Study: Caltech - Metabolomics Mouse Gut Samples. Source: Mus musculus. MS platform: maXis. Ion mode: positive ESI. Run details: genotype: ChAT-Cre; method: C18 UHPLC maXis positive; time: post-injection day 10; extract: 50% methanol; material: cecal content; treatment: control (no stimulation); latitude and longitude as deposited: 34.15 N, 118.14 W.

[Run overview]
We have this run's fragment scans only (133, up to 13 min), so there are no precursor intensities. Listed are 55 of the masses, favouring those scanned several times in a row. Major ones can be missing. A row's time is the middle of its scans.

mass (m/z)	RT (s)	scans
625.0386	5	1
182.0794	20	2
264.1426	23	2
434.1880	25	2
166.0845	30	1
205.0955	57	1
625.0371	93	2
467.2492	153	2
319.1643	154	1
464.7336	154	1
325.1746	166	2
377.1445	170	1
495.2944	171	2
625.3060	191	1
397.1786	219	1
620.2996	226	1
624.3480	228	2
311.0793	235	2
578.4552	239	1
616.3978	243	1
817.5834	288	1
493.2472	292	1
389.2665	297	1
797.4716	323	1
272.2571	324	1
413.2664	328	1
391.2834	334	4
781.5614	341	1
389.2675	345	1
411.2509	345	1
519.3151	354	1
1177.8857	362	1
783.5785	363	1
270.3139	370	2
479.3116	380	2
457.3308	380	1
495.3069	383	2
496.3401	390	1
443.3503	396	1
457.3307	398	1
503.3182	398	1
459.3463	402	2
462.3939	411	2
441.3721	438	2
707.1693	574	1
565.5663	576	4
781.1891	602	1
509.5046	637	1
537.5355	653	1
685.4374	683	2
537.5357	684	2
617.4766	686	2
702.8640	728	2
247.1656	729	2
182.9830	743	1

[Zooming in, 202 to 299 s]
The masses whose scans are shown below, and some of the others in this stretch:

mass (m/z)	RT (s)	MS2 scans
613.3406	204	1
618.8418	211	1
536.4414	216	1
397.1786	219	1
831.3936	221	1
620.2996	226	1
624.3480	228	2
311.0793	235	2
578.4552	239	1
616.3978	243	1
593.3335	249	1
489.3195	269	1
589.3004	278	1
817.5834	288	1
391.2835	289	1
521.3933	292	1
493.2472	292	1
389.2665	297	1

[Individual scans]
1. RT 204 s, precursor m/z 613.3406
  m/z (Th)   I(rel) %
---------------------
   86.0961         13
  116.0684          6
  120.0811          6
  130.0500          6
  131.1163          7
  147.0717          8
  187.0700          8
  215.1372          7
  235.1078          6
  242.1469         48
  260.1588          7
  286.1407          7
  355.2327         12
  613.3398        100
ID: Low-mass fragments fit 116.0684 C5H10NO2+, 86.0961 C5H12N+. Possible markers: 86.0961 (leucine or isoleucine immonium). Formula: undetermined. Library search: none.

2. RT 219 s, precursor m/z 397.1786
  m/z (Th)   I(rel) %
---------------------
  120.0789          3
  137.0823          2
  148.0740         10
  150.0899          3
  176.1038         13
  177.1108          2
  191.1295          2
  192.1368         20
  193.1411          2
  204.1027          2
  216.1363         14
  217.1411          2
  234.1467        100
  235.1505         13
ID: Ion formula probably C19H29N2O5S+. Estimated probability 0.56.
Assigned peaks:
  234.1467 = C14H20NO2+
  216.1363 = C14H18NO+
  192.1368 = C12H18NO+
  176.1038 = C11H14NO+
  148.0740 = C9H10NO+

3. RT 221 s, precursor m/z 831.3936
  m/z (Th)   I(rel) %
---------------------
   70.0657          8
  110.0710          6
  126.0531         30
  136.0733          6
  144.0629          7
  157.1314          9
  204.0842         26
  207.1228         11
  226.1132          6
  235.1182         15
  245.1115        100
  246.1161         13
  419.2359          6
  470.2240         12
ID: Low-mass fragments fit 70.0657 C4H8N+. Formula: undetermined. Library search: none.

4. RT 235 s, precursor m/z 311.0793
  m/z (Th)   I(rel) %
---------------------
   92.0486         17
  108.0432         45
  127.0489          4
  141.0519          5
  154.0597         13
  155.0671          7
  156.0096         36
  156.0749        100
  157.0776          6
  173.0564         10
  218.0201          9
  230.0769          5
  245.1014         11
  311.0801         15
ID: Likely Sulfadimethoxine, COc1cc(NS(=O)(=O)c2ccc(N)cc2)nc(OC)n1 (C12H14N4O4S, [M+H]+). Estimated probability 0.79. Class: Benzene and substituted derivatives.
Assigned peaks:
  311.0801 = C12H15N4O4S+ (precursor)
  245.1014 = C12H13N4O2+ (H2O2S lost)
  218.0201 = C6H8N3O4S+ (*S(=O)(=O)Nc1cc(OC)nc(OC)n1)
  156.0749 = C6H10N3O2+ (*Nc1cc(OC)nc(OC)n1)
  156.0096 = C6H6NO2S+ (*S(=O)(=O)c1ccc(N)cc1)
  154.0597 = C6H8N3O2+ (*Nc1cc(OC)nc(OC)n1)
  127.0489 = C5H7N2O2+
  108.0432 = C6H6NO+
  92.0486 = C6H6N+ (*c1ccc(N)cc1)
Ranked candidates for C12H14N4O4S [M+H]+:
  79% Sulfadimethoxine, COc1cc(NS(=O)(=O)c2ccc(N)cc2)nc(OC)n1
  9% sulphamoprine, COc1cc(OC)nc(NS(=O)(=O)c2ccc(N)cc2)n1
  5% Sulfadoxine, COc1ncnc(NS(=O)(=O)c2ccc(N)cc2)c1OC
  7% not listed

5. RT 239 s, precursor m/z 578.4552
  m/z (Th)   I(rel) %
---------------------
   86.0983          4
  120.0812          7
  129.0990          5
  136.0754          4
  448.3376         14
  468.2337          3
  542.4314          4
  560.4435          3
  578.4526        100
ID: [M+H]+ of C33H59N3O5; a weak lead is CC(=O)NCCCCNCCCNC(=O)CCC(C)C1CCC2C3C(O)C(O)C4CC(O)CCC4(C)C3CCC12C or something close to it. A better scan would help confirm this. Estimated probability 0.51.
Assigned peaks:
  578.4526 = C33H60N3O5+ (precursor)
  542.4314 = C33H56N3O3+ (2 H2O lost)
  448.3376 = C27H46NO4+
  136.0754 = C8H10NO+
Ranked candidates for C33H59N3O5 [M+H]+:
  31% CC(=O)NCCCCNCCCNC(=O)CCC(C)C1CCC2C3C(O)C(O)C4CC(O)CCC4(C)C3CCC12C
  9% N-acetyl-spermidine-CA, CC(=O)NCCCCNCCCNC(=O)CCC(C)C1CCC2C3C(O)CC4CC(O)CCC4(C)C3CC(O)C12C
  3% CC(=O)NCCCNCCCCNC(=O)CCC(C)C1CCC2C3C(O)CC4CC(O)CCC4(C)C3CC(O)C12C (in silico)
  57% not listed

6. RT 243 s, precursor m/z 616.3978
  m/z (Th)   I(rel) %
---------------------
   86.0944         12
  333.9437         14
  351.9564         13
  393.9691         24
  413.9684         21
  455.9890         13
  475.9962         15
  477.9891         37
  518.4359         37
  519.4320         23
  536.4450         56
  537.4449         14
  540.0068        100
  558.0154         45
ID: Ion formula probably C31H58N3O7S+. A better scan would help confirm this. Some main peaks are unassigned, so the spectrum may be mixed.

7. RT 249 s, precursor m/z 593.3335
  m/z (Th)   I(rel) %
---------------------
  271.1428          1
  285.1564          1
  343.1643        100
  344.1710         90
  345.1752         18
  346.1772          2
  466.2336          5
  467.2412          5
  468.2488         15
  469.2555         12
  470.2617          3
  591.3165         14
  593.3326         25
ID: Likely formula C33H44N4O6 ([M+H]+, ion C33H45N4O6+). Estimated probability 0.88. Class: Tetrapyrroles and derivatives.
Assigned peaks:
  593.3326 = C33H45N4O6+ (precursor)
  469.2555 = C28H37O6+
  466.2336 = C31H32NO3+
  344.1710 = C22H22N3O+
Ranked candidates for C33H44N4O6 [M+H]+:
  12% CCC1=C(C)C(=O)NC1CC1=NC(=Cc2[nH]c(CC3NC(=O)C(CC)C3C)c(C)c2CCC(=O)O)C(CCC(=O)O)=C1C (in silico)
  4% CCC=C(C)C(Cc1[nH]c(C=C2N=C(CC3NC(=O)C(C)=C3CC)C(C)=C2CCC(=O)O)c(CCC(=O)O)c1C)NC=O
  84% not listed

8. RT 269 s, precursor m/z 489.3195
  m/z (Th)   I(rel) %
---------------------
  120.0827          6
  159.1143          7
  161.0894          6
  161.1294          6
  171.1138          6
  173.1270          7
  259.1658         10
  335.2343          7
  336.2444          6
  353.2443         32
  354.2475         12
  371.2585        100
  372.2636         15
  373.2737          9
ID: Composition C29H45O6+; not identified further. A better scan would help confirm this.

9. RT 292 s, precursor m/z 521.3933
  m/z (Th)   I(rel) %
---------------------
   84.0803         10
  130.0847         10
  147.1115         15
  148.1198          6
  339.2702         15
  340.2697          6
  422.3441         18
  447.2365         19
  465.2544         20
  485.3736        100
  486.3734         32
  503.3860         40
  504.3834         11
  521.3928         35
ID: Likely Lys-CDCA, CC(CCC(=O)NC(CCCCN)C(=O)O)C1CCC2C3C(O)CC4CC(O)CCC4(C)C3CCC12C or a close isomer (C30H52N2O5, [M+H]+). Estimated probability 0.72. Class: Steroids and steroid derivatives.
Assigned peaks:
  521.3928 = C30H53N2O5+ (precursor)
  485.3736 = C30H49N2O3+ (2 H2O lost)
  147.1115 = C6H15N2O2+
  130.0847 = C6H12NO2+
  84.0803 = C5H10N+
Ranked candidates for C30H52N2O5 [M+H]+:
  6% Lys-CDCA, CC(CCC(=O)NC(CCCCN)C(=O)O)C1CCC2C3C(O)CC4CC(O)CCC4(C)C3CCC12C
  4% Lys-DCA, CC(CCC(=O)NC(CCCCN)C(=O)O)C1CCC2C3CCC4CC(O)CCC4(C)C3CC(O)C12C
  90% not listed

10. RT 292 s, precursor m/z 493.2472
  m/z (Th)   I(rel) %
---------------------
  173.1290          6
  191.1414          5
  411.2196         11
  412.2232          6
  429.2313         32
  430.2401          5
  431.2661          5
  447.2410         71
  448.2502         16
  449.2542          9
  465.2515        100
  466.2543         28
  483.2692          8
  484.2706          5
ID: Mass differences fit CO to 465.2515, CH2O2 to 447.2410, CH2O2 + H2O to 429.2313. Formula: undetermined. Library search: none.

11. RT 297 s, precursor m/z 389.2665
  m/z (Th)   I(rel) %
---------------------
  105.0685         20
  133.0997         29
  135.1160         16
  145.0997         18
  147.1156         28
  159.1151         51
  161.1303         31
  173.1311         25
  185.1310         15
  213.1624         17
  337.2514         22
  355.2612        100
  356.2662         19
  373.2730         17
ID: Composition C24H37O4+; not identified further. Estimated probability 0.99. Class: Steroids and steroid derivatives.
Assigned peaks:
  213.1624 = C16H21+
  185.1310 = C14H17+
  173.1311 = C13H17+
  161.1303 = C12H17+
  159.1151 = C12H15+
  147.1156 = C11H15+
  145.0997 = C11H13+
  135.1160 = C10H15+
  133.0997 = C10H13+
  105.0685 = C8H9+

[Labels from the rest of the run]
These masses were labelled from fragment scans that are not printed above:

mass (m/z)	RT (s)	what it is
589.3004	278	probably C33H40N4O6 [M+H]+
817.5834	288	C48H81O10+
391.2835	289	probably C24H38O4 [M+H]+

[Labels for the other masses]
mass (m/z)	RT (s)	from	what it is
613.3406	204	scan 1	unknown
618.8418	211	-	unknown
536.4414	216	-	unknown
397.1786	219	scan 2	tentatively C19H29N2O5S+
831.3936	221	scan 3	unknown
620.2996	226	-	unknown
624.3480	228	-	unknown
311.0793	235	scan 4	likely Sulfadimethoxine, C12H14N4O4S [M+H]+, often an added standard
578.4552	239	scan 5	tentatively CC(=O)NCCCCNCCCNC(=O)CCC(C)C1CCC2C3C(O)C(O)C4CC(O)CCC4(C)C3CCC12C or an isomer, C33H59N3O5 [M+H]+
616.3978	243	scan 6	tentatively C31H58N3O7S+ (the spectrum may be mixed)
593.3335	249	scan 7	probably C33H44N4O6 [M+H]+
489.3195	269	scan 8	probably C29H45O6+
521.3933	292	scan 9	likely Lys-CDCA or an isomer, C30H52N2O5 [M+H]+
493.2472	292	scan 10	unknown
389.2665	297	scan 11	C24H37O4+